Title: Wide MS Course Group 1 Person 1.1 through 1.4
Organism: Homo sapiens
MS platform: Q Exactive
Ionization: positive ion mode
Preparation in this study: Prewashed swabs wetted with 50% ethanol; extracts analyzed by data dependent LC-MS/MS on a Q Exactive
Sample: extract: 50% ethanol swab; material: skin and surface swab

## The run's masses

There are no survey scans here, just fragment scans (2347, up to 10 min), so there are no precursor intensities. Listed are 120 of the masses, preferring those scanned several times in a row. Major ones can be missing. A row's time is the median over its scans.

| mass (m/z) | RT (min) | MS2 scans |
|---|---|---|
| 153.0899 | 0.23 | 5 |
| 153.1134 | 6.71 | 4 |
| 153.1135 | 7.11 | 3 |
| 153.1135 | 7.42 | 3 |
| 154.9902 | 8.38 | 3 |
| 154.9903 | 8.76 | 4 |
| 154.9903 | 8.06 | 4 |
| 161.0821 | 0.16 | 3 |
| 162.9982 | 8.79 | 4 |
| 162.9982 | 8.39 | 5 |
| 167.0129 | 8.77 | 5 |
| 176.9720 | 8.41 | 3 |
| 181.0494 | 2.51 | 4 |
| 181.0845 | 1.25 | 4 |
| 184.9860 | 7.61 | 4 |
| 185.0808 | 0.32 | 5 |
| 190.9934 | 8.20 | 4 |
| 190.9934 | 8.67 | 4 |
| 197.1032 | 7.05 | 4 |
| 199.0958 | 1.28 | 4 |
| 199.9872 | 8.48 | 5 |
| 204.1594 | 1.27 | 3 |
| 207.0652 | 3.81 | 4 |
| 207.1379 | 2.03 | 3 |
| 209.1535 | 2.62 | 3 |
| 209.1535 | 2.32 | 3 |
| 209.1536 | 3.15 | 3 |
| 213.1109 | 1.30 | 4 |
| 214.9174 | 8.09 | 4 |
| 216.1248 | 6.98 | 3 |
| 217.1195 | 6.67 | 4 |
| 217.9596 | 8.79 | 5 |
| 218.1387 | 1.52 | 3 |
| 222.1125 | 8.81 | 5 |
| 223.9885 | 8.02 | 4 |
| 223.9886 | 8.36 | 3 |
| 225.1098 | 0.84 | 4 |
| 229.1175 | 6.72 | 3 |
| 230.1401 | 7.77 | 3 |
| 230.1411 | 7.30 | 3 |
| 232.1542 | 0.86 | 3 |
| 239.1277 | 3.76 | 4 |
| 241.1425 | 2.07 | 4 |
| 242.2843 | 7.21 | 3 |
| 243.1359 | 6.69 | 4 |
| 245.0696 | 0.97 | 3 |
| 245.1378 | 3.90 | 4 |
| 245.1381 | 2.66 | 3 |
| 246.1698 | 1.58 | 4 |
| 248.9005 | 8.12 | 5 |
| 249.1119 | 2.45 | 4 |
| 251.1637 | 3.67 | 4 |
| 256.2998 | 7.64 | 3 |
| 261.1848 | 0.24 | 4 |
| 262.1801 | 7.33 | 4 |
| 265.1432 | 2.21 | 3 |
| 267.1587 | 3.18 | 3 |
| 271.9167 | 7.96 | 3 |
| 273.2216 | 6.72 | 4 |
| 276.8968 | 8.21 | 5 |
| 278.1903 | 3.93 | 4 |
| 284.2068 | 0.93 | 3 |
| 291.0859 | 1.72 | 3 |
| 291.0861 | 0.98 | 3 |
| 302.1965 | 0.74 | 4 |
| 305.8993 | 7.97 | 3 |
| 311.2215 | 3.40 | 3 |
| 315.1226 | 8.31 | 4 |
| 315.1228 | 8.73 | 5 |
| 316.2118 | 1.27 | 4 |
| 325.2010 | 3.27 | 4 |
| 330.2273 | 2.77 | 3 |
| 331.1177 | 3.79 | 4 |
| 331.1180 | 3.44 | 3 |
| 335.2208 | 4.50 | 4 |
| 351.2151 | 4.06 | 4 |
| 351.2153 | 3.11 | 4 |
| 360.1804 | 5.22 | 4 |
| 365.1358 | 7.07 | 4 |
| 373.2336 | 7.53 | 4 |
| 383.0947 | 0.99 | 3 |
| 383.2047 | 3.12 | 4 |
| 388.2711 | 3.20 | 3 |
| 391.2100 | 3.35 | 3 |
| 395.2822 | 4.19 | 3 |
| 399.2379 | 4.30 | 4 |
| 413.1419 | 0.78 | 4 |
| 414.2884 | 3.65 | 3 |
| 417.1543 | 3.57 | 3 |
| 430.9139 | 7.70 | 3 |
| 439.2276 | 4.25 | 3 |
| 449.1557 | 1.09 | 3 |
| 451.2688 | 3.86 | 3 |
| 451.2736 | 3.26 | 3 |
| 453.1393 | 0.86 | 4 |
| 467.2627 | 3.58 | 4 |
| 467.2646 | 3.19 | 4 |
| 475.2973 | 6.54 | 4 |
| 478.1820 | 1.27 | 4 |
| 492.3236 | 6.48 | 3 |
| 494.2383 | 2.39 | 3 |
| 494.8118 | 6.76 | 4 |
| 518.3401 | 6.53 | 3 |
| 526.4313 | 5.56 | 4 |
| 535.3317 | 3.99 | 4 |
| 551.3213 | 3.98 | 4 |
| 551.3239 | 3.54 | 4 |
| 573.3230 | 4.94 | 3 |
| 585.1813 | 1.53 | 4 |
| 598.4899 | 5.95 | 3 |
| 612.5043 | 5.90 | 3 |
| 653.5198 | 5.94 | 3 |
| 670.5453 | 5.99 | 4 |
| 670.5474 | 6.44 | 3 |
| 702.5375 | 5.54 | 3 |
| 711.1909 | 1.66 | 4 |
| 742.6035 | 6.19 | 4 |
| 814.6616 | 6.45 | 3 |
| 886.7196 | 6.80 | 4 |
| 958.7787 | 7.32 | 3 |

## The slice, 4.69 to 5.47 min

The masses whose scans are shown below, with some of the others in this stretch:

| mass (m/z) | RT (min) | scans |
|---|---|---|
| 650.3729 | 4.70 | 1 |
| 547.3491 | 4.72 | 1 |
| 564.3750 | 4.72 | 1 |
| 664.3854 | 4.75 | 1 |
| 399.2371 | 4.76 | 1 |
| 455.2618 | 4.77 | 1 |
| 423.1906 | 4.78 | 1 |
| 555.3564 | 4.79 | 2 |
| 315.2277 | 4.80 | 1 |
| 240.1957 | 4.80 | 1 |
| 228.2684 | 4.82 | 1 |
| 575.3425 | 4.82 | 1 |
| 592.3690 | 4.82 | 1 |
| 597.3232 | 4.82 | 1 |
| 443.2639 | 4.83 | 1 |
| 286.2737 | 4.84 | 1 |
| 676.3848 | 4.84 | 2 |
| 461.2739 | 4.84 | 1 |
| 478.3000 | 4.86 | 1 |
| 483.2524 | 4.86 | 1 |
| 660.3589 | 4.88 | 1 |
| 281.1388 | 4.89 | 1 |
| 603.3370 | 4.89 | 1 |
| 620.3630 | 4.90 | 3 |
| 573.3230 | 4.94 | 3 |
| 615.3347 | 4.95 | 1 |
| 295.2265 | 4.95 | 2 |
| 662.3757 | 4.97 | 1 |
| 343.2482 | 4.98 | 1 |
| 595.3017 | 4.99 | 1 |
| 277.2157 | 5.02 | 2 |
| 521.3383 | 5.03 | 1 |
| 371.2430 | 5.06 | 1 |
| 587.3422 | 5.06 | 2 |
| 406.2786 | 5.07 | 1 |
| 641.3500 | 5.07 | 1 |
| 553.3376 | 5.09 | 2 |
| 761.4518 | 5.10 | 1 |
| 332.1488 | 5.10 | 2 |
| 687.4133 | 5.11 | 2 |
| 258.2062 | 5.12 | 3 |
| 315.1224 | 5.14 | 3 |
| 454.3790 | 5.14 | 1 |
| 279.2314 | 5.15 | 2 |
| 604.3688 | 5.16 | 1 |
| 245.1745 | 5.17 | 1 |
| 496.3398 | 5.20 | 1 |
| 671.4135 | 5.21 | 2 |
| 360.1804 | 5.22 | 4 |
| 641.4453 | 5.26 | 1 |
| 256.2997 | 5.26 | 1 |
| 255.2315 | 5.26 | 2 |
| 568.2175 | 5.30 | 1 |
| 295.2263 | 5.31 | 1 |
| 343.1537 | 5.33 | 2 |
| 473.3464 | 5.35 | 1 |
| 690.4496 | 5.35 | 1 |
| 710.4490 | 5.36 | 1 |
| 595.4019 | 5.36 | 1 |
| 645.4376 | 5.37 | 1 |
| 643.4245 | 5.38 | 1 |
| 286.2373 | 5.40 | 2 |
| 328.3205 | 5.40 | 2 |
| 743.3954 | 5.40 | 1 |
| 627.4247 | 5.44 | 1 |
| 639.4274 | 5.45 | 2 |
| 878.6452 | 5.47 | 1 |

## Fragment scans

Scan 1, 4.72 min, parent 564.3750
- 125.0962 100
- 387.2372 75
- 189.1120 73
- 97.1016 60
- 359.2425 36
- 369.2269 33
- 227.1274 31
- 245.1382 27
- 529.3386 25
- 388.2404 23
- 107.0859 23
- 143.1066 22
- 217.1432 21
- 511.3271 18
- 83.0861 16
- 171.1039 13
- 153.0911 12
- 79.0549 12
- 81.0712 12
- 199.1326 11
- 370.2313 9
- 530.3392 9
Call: Ion C28H54NO10+, likely [M+NH4]+ of C28H50O10; structure open.
Peak formulas, by exact mass: 529.3386 C28H49O9+ | 511.3271 C28H47O8+ | 387.2372 C20H35O7+ | 359.2425 C19H35O6+ | 245.1382 C12H21O5+ | 227.1274 C12H19O4+ | 217.1432 C11H21O4+ | 199.1326 C11H19O3+ | 189.1120 C9H17O4+ | 171.1039 C12H13N+• | 153.0911 C9H13O2+ | 143.1066 C8H15O2+ | 107.0859 C8H11+ | 97.1016 C7H13+ | 83.0861 C6H11+ | 79.0549 C6H7+

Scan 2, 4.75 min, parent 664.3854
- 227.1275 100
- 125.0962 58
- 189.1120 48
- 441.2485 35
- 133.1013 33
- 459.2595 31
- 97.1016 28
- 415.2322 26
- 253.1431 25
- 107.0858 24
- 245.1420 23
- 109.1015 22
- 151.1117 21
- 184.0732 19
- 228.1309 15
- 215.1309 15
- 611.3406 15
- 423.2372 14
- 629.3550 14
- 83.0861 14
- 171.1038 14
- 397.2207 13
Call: Composition C32H58NO13+; not identified further.
Peak formulas, by exact mass: 629.3550 C32H53O12+ | 611.3406 C32H51O11+ | 459.2595 C23H39O9+ | 441.2485 C23H37O8+ | 415.2322 C21H35O8+ | 253.1431 C14H21O4+ | 245.1420 C15H19NO2+• | 227.1275 C12H19O4+ | 215.1309 C14H17NO+• | 189.1120 C9H17O4+ | 171.1038 C12H13N+• | 151.1117 C10H15O+ | 133.1013 C10H13+ | 109.1015 C8H13+ | 107.0858 C8H11+ | 97.1016 C7H13+ | 83.0861 C6H11+

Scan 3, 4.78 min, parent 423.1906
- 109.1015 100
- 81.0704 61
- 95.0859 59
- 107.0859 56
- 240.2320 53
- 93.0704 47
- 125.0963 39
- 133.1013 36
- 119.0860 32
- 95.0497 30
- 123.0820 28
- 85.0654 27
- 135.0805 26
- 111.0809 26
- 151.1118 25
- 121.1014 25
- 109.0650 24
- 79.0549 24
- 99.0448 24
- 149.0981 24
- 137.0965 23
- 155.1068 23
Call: Low-mass fragments fit 155.1068 C9H15O2+, 151.1118 C10H15O+, 137.0965 C9H13O+, 133.1013 C10H13+, 121.1014 C9H13+, 119.0860 C9H11+, 111.0809 C7H11O+, 109.1015 C8H13+, 109.0650 C7H9O+, 107.0859 C8H11+, 99.0448 C5H7O2+, 95.0859 C7H11+, 95.0497 C6H7O+, 93.0704 C7H9+, 85.0654 C5H9O+, 81.0704 C6H9+, 79.0549 C6H7+.

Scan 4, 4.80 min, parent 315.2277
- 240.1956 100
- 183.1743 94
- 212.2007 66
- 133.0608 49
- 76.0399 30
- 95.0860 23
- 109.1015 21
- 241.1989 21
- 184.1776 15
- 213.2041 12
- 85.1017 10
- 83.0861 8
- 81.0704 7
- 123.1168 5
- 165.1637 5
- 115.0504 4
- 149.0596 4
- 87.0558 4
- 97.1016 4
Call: Ion C16H31N2O4+, likely [M+H]+ of C16H30N2O4; structure open.
Candidates for C16H30N2O4 [M+H]+, with the chance of each: 2-[[2-(dodecanoylamino)acetyl]amino]acetic acid, CCCCCCCCCCCC(=O)NCC(=O)NCC(=O)O (44%) | other (56%)
Peak formulas, by exact mass: 240.1956 C14H26NO2+ | 212.2007 C13H26NO+ | 183.1743 C12H23O+ | 165.1637 C12H21+ | 149.0596 C9H9O2+ | 133.0608 C4H9N2O3+ | 123.1168 C9H15+ | 115.0504 C4H7N2O2+ | 109.1015 C8H13+ | 95.0860 C7H11+ | 85.1017 C6H13+ | 83.0861 C6H11+ | 81.0704 C6H9+ | 76.0399 C2H6NO2+

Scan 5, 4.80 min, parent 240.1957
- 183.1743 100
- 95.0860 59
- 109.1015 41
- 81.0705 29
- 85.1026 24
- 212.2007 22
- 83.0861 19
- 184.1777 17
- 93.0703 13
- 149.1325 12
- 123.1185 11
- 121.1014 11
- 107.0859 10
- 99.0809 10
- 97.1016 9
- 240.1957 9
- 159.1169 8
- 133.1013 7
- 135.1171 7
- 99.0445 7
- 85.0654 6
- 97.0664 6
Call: Composition C14H26NO2+; not identified further.
Peak formulas, by exact mass: 240.1957 C14H26NO2+ precursor | 212.2007 C13H26NO+ | 183.1743 C12H23O+ | 159.1169 C12H15+ | 149.1325 C11H17+ | 135.1171 C10H15+ | 121.1014 C9H13+ | 109.1015 C8H13+ | 107.0859 C8H11+ | 99.0809 C6H11O+ | 99.0445 C5H7O2+ | 97.1016 C7H13+ | 95.0860 C7H11+ | 93.0703 C7H9+ | 85.0654 C5H9O+ | 83.0861 C6H11+ | 81.0705 C6H9+

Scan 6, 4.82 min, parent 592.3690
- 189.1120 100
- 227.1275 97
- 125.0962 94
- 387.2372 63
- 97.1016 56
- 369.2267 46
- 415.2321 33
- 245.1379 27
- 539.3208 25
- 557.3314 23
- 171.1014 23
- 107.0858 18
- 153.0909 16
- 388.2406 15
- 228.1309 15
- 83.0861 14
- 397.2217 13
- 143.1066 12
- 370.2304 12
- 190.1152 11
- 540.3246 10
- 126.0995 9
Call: Ion C29H54NO11+, likely [M+NH4]+ of C29H50O11; structure open.
Peak formulas, by exact mass: 557.3314 C29H49O10+ | 539.3208 C29H47O9+ | 415.2321 C21H35O8+ | 387.2372 C20H35O7+ | 369.2267 C20H33O6+ | 245.1379 C12H21O5+ | 227.1275 C12H19O4+ | 189.1120 C9H17O4+ | 171.1014 C9H15O3+ | 153.0909 C9H13O2+ | 143.1066 C8H15O2+ | 107.0858 C8H11+ | 97.1016 C7H13+ | 83.0861 C6H11+

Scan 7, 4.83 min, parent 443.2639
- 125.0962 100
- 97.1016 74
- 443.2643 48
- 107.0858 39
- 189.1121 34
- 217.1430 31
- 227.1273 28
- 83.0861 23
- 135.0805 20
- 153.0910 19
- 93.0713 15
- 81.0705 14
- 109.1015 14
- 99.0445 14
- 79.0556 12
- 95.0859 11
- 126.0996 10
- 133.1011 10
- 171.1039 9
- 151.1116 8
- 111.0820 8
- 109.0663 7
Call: Composition C23H39O8+; not identified further.
Peak formulas, by exact mass: 443.2643 C23H39O8+ precursor | 227.1273 C12H19O4+ | 217.1430 C11H21O4+ | 189.1121 C9H17O4+ | 153.0910 C9H13O2+ | 151.1116 C10H15O+ | 133.1011 C10H13+ | 109.1015 C8H13+ | 107.0858 C8H11+ | 99.0445 C5H7O2+ | 97.1016 C7H13+ | 95.0859 C7H11+ | 83.0861 C6H11+ | 81.0705 C6H9+

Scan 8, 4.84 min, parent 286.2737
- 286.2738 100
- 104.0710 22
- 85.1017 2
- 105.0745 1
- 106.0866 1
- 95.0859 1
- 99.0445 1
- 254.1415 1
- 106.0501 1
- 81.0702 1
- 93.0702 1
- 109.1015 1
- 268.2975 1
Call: Composition C17H36NO2+; not identified further.
Peak formulas, by exact mass: 286.2738 C17H36NO2+ precursor | 106.0866 C4H12NO2+ | 104.0710 C4H10NO2+ | 99.0445 C5H7O2+ | 95.0859 C7H11+ | 85.1017 C6H13+

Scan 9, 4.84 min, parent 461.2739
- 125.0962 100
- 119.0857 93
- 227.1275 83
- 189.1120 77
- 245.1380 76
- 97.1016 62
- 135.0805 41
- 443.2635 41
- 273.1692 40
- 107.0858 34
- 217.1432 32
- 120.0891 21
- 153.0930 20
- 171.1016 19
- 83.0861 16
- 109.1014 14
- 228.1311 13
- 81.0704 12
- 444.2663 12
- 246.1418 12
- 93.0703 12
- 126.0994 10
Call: Ion C23H41O9+, likely [M+H]+ of C23H40O9; structure open.
Peak formulas, by exact mass: 443.2635 C23H39O8+ | 273.1692 C14H25O5+ | 245.1380 C12H21O5+ | 227.1275 C12H19O4+ | 217.1432 C11H21O4+ | 189.1120 C9H17O4+ | 171.1016 C9H15O3+ | 119.0857 C9H11+ | 109.1014 C8H13+ | 107.0858 C8H11+ | 97.1016 C7H13+ | 93.0703 C7H9+ | 83.0861 C6H11+ | 81.0704 C6H9+

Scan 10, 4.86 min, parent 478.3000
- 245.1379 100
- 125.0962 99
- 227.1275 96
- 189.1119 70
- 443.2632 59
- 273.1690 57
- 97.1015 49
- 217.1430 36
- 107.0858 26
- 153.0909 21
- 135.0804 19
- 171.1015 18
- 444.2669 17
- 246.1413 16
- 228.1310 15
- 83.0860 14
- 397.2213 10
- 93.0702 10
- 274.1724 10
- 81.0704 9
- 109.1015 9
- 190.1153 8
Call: Appears at about the same time as scan 9, and the two masses fit one molecule, C23H40O9, as [M+H]+ there and [M+NH4]+ here. The ion is then C23H44NO9+.
Candidates for C23H40O9 [M+NH4]+, with the chance of each: CCOC(=O)CCCCCCCC(=O)OCC(O)COC(=O)CCCCCCCC(=O)O (in silico) (8%) | CCOC(=O)CCCCCCCC(=O)OCC(CO)OC(=O)CCCCCCCC(=O)O (in silico) (6%) | CCOC(=O)CCCCCCCC(=O)OC(CO)COC(=O)CCCCCCCC(=O)O (in silico) (3%) | other (83%)
Peak formulas, by exact mass: 443.2632 C23H39O8+ | 397.2213 C21H33O7+ | 273.1690 C14H25O5+ | 245.1379 C12H21O5+ | 227.1275 C12H19O4+ | 217.1430 C11H21O4+ | 189.1119 C9H17O4+ | 171.1015 C9H15O3+ | 153.0909 C9H13O2+ | 109.1015 C8H13+ | 107.0858 C8H11+ | 97.1015 C7H13+ | 93.0702 C7H9+ | 83.0860 C6H11+ | 81.0704 C6H9+

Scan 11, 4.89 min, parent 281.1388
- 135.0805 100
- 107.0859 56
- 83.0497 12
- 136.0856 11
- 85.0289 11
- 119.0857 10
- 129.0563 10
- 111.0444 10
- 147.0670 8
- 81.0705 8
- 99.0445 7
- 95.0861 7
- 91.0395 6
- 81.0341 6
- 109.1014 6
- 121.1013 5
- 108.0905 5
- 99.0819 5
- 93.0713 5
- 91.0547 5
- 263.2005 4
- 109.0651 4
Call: Composition C15H21O5+; not identified further.
Candidates for C15H22O6 [M+H-H2O]+, with the chance of each: Cc1ccc(C2OC(CO)C(O)C(C(O)CO)O2)cc1C (9%) | Cc1ccc(C2OCC(O)C(C(O)C(O)CO)O2)c(C)c1 (5%) | other (86%)
Peak formulas, by exact mass: 121.1013 C9H13+ | 119.0857 C9H11+ | 111.0444 C6H7O2+ | 109.1014 C8H13+ | 109.0651 C7H9O+ | 107.0859 C8H11+ | 99.0445 C5H7O2+ | 95.0861 C7H11+ | 91.0547 C7H7+ | 91.0395 C3H7O3+ | 85.0289 C4H5O2+ | 83.0497 C5H7O+ | 81.0705 C6H9+ | 81.0341 C5H5O+

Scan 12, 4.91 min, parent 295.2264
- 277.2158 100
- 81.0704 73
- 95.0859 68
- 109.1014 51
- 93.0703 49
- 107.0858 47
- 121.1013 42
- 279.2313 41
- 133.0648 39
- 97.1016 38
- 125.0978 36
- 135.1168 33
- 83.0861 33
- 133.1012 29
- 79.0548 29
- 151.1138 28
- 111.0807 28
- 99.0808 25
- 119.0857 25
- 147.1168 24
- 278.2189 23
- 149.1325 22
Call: [M+H]+ of C18H30O3. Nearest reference: FA 18:3;O; the fit is partial.
Peak formulas, by exact mass: 277.2158 C18H29O2+ | 149.1325 C11H17+ | 147.1168 C11H15+ | 135.1168 C10H15+ | 133.1012 C10H13+ | 121.1013 C9H13+ | 119.0857 C9H11+ | 111.0807 C7H11O+ | 109.1014 C8H13+ | 107.0858 C8H11+ | 99.0808 C6H11O+ | 97.1016 C7H13+ | 95.0859 C7H11+ | 93.0703 C7H9+ | 83.0861 C6H11+ | 81.0704 C6H9+ | 79.0548 C6H7+

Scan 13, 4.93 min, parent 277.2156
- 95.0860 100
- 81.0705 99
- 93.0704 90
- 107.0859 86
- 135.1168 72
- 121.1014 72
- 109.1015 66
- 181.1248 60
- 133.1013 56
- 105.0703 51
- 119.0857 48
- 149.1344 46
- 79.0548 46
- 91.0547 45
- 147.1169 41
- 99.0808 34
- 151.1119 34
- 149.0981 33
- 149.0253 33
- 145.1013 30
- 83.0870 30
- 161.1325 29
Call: Appears at about the same time as scan 12, and the two masses fit one molecule, C18H30O3, as [M+H]+ there and [M+H-H2O]+ here. Going by this scan only: [M+H]+ of C18H28O2. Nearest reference: FA 18:4; the fit is partial.
Peak formulas, by exact mass: 161.1325 C12H17+ | 151.1119 C10H15O+ | 147.1169 C11H15+ | 145.1013 C11H13+ | 135.1168 C10H15+ | 133.1013 C10H13+ | 121.1014 C9H13+ | 119.0857 C9H11+ | 109.1015 C8H13+ | 107.0859 C8H11+ | 105.0703 C8H9+ | 99.0808 C6H11O+ | 95.0860 C7H11+ | 93.0704 C7H9+ | 91.0547 C7H7+ | 81.0705 C6H9+ | 79.0548 C6H7+

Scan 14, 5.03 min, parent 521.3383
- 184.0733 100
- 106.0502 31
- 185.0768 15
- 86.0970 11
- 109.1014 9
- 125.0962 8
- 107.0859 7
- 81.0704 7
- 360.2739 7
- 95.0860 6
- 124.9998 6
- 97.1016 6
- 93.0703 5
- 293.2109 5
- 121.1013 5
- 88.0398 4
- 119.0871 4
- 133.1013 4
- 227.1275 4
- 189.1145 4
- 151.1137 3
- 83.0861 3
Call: Low-mass fragments fit 109.1014 C8H13+, 107.0859 C8H11+, 106.0502 C3H8NO3+, 97.1016 C7H13+, 95.0860 C7H11+, 93.0703 C7H9+, 86.0970 C5H12N+, 81.0704 C6H9+.

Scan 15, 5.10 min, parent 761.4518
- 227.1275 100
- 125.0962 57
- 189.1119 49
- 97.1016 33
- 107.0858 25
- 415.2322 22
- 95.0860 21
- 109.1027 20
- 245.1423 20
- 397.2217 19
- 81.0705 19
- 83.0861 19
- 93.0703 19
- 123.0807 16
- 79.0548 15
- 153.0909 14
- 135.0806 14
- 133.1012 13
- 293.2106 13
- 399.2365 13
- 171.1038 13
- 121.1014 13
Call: Low-mass fragments fit 133.1012 C10H13+, 121.1014 C9H13+, 107.0858 C8H11+, 97.1016 C7H13+, 95.0860 C7H11+, 93.0703 C7H9+, 83.0861 C6H11+, 81.0705 C6H9+, 79.0548 C6H7+.

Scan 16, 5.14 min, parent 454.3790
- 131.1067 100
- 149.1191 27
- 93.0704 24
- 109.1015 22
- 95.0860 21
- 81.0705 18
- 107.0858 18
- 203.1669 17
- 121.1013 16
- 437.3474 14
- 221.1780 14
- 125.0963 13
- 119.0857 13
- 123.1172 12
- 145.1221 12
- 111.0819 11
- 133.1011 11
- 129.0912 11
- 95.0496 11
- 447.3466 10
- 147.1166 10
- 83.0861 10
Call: Low-mass fragments fit 147.1166 C11H15+, 133.1011 C10H13+, 131.1067 C7H15O2+, 129.0912 C7H13O2+, 123.1172 C9H15+, 121.1013 C9H13+, 119.0857 C9H11+, 109.1015 C8H13+, 107.0858 C8H11+, 95.0860 C7H11+, 95.0496 C6H7O+, 93.0704 C7H9+, 83.0861 C6H11+, 81.0705 C6H9+.

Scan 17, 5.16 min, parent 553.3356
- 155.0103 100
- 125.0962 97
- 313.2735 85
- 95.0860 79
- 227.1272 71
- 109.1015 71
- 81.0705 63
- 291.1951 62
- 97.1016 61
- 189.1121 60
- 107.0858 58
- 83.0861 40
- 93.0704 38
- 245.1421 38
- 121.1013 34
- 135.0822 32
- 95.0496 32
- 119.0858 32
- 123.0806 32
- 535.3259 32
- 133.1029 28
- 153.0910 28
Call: Candidate ion formulas, none certain: C28H50NaO9+ 0.13. Losses from the precursor: H2O to 535.3259. Low-mass fragments fit 121.1013 C9H13+, 119.0858 C9H11+, 109.1015 C8H13+, 107.0858 C8H11+, 97.1016 C7H13+, 95.0860 C7H11+, 95.0496 C6H7O+, 93.0704 C7H9+, 83.0861 C6H11+, 81.0705 C6H9+.

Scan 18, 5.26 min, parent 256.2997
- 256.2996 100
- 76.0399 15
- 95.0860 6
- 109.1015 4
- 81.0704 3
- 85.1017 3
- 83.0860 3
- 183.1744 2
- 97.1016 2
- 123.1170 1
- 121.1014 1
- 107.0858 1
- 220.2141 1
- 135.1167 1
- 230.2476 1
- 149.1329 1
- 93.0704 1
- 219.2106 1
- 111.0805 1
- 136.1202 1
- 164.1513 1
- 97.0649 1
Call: Composition C17H38N+; not identified further.

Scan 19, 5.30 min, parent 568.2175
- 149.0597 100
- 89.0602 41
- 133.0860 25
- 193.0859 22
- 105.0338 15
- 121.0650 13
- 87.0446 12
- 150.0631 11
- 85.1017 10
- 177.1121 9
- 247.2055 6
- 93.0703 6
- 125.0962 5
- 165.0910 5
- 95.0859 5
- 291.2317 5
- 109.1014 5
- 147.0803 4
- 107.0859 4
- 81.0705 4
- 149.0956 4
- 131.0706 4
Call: Ion C30H34NO10+, likely [M+NH4]+ of C30H30O10; structure open.
Candidates for C30H30O10 [M+NH4]+, with the chance of each: O=C(OCCOCCOC(=O)c1ccccc1C(=O)OCCOCCOC(=O)c1ccccc1)c1ccccc1 (in silico) (18%) | other (82%)
Peak formulas, by exact mass: 247.2055 C17H27O+ | 193.0859 C11H13O3+ | 177.1121 C8H17O4+ | 165.0910 C10H13O2+ | 149.0597 C9H9O2+ | 147.0803 C10H11O+ | 133.0860 C6H13O3+ | 121.0650 C8H9O+ | 109.1014 C8H13+ | 107.0859 C8H11+ | 105.0338 C7H5O+ | 95.0859 C7H11+ | 93.0703 C7H9+ | 89.0602 C4H9O2+ | 87.0446 C4H7O2+ | 85.1017 C6H13+ | 81.0705 C6H9+

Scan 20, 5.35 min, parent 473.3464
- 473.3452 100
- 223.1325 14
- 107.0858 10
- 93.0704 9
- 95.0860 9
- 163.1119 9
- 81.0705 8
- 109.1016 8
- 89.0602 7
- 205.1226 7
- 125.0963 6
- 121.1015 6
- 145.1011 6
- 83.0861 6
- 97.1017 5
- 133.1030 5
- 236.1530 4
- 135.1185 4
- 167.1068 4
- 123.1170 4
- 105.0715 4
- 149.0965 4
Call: Low-mass fragments fit 163.1119 C11H15O+, 149.0965 C10H13O+, 145.1011 C11H13+, 123.1170 C9H15+, 121.1015 C9H13+, 109.1016 C8H13+, 107.0858 C8H11+, 97.1017 C7H13+, 95.0860 C7H11+, 93.0704 C7H9+, 89.0602 C4H9O2+, 83.0861 C6H11+, 81.0705 C6H9+. Possible markers: 89.0602 (polyethylene glycol unit).

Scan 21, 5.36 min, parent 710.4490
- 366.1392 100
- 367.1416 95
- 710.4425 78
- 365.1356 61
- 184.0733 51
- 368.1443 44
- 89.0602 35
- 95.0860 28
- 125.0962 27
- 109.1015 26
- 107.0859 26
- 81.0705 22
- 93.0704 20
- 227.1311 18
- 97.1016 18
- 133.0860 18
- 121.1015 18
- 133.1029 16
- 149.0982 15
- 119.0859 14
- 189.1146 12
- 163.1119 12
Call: Low-mass fragments fit 163.1119 C11H15O+, 133.0860 C6H13O3+, 121.1015 C9H13+, 119.0859 C9H11+, 109.1015 C8H13+, 107.0859 C8H11+, 97.1016 C7H13+, 95.0860 C7H11+, 93.0704 C7H9+, 89.0602 C4H9O2+, 81.0705 C6H9+. Possible markers: 133.0860 (polyethylene glycol unit), 89.0602 (polyethylene glycol unit).

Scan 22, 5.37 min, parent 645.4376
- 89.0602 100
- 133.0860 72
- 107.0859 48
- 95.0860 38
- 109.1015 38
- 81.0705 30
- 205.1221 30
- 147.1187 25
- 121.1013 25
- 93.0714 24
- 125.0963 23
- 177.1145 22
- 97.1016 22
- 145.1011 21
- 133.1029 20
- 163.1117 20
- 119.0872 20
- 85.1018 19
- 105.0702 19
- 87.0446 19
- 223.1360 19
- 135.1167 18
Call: Low-mass fragments fit 145.1011 C11H13+, 135.1167 C10H15+, 133.0860 C6H13O3+, 121.1013 C9H13+, 109.1015 C8H13+, 107.0859 C8H11+, 105.0702 C8H9+, 97.1016 C7H13+, 95.0860 C7H11+, 89.0602 C4H9O2+, 87.0446 C4H7O2+, 85.1018 C6H13+, 81.0705 C6H9+. Possible markers: 133.0860 (polyethylene glycol unit), 89.0602 (polyethylene glycol unit).

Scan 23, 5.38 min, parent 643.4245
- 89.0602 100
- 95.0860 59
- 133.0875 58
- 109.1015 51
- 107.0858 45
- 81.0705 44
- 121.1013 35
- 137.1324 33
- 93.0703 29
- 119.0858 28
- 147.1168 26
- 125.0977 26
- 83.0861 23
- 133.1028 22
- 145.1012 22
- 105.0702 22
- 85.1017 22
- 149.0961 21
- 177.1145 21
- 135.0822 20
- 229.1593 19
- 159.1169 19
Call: Low-mass fragments fit 159.1169 C12H15+, 149.0961 C10H13O+, 147.1168 C11H15+, 145.1012 C11H13+, 137.1324 C10H17+, 121.1013 C9H13+, 119.0858 C9H11+, 109.1015 C8H13+, 107.0858 C8H11+, 105.0702 C8H9+, 95.0860 C7H11+, 93.0703 C7H9+, 89.0602 C4H9O2+, 85.1017 C6H13+, 83.0861 C6H11+, 81.0705 C6H9+. Possible markers: 89.0602 (polyethylene glycol unit).

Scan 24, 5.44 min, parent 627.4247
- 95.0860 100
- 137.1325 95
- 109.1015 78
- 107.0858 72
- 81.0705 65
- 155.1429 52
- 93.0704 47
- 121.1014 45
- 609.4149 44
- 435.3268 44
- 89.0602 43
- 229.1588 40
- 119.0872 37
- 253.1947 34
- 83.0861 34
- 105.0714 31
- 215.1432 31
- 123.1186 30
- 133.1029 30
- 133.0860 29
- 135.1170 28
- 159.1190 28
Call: Best ion formula, uncertain: C38H59O7+.
Peak formulas, by exact mass: 609.4149 C38H57O6+ | 435.3268 C30H43O2+ | 253.1947 C19H25+ | 229.1588 C16H21O+ | 215.1432 C15H19O+ | 155.1429 C10H19O+ | 137.1325 C10H17+ | 135.1170 C10H15+ | 121.1014 C9H13+ | 109.1015 C8H13+ | 107.0858 C8H11+ | 95.0860 C7H11+ | 93.0704 C7H9+ | 83.0861 C6H11+ | 81.0705 C6H9+

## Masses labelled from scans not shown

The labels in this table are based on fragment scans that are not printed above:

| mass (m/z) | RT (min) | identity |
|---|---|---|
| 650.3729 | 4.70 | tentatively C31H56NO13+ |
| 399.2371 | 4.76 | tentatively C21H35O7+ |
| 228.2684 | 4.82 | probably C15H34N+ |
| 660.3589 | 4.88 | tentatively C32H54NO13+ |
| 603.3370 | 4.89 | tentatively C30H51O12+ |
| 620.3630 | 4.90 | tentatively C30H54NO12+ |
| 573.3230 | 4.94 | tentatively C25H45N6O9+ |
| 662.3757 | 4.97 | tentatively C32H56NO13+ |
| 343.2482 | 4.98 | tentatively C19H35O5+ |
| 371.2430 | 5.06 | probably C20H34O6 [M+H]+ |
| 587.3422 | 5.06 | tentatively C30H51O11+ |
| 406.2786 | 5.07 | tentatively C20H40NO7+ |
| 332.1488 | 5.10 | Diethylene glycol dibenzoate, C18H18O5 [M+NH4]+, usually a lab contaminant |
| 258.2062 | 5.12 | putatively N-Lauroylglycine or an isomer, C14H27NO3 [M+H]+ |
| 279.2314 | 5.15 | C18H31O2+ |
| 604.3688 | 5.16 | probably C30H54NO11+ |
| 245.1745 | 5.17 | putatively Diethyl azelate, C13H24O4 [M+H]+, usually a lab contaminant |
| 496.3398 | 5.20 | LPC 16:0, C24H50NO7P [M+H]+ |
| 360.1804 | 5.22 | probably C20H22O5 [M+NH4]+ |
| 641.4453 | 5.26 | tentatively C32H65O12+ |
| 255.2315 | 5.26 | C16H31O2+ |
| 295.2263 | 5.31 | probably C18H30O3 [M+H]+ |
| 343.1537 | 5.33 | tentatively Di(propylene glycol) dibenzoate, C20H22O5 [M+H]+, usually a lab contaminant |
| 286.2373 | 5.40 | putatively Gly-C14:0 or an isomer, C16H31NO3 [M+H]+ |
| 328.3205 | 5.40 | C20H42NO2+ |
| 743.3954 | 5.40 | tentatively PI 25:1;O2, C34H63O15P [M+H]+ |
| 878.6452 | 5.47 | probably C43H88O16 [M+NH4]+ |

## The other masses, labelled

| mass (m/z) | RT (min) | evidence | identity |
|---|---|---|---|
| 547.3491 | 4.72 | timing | probably [M+H]+ of the molecule that gives 564.3750 (C28H50O10) |
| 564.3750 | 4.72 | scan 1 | probably C28H50O10 [M+NH4]+ |
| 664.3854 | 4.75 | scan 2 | C32H58NO13+ |
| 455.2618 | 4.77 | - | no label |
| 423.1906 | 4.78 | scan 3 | no label |
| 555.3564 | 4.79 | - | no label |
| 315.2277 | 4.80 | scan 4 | probably C16H30N2O4 [M+H]+ |
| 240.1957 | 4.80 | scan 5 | C14H26NO2+ |
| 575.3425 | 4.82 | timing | probably [M+H]+ of the molecule that gives 592.3690 (C29H50O11) |
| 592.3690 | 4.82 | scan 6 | probably C29H50O11 [M+NH4]+ |
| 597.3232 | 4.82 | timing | probably [M+Na]+ of the molecule that gives 592.3690 (C29H50O11) |
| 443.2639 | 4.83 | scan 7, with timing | probably [M+H-H2O]+ of the molecule that gives 461.2739 (C23H40O9) |
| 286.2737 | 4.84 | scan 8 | C17H36NO2+ |
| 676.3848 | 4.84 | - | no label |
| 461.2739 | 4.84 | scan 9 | probably C23H40O9 [M+H]+ |
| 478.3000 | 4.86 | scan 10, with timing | probably [M+NH4]+ of the molecule that gives 461.2739 (C23H40O9) |
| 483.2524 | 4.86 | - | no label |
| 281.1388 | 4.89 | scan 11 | C15H21O5+ |
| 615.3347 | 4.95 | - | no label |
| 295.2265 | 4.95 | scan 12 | tentatively FA 18:3;O or an isomer, C18H30O3 [M+H]+ |
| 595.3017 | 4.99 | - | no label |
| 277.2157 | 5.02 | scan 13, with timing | tentatively FA 18:4 or an isomer, C18H28O2 [M+H]+, though it may just be [M+H-H2O]+ of the molecule that gives 295.2265 (tentatively FA 18:3;O or an isomer) |
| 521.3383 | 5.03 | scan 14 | no label |
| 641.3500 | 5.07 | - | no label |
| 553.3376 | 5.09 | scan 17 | no label |
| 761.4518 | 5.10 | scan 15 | no label |
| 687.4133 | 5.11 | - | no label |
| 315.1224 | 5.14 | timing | probably [M+H]+ of the molecule that gives 332.1488 (Diethylene glycol dibenzoate), usually a lab contaminant |
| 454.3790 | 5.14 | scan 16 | no label |
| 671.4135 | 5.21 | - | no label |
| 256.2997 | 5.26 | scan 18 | probably C17H38N+ |
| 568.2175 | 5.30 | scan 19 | probably C30H30O10 [M+NH4]+ |
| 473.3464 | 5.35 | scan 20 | no label |
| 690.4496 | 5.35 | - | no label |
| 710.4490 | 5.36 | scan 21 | no label |
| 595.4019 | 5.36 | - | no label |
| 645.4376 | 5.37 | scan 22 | no label |
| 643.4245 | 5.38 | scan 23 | no label |
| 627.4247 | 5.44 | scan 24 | tentatively C38H59O7+ |
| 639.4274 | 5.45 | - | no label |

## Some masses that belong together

- At 4.72 min, 2 masses probably come from one molecule, C28H50O10: 564.3750 [M+NH4]+ and 547.3491 [M+H]+.
- At 4.82 min, 3 masses probably come from one molecule, C29H50O11: 592.3690 [M+NH4]+, 575.3425 [M+H]+ and 597.3232 [M+Na]+.
- At 4.84 min, 3 masses probably come from one molecule, C23H40O9: 461.2739 [M+H]+, 478.3000 [M+NH4]+ and 443.2639 [M+H-H2O]+.
- At 5.10 min, 2 masses probably come from one molecule, Diethylene glycol dibenzoate (C18H18O5), usually a lab contaminant: 332.1488 [M+NH4]+ and 315.1224 [M+H]+.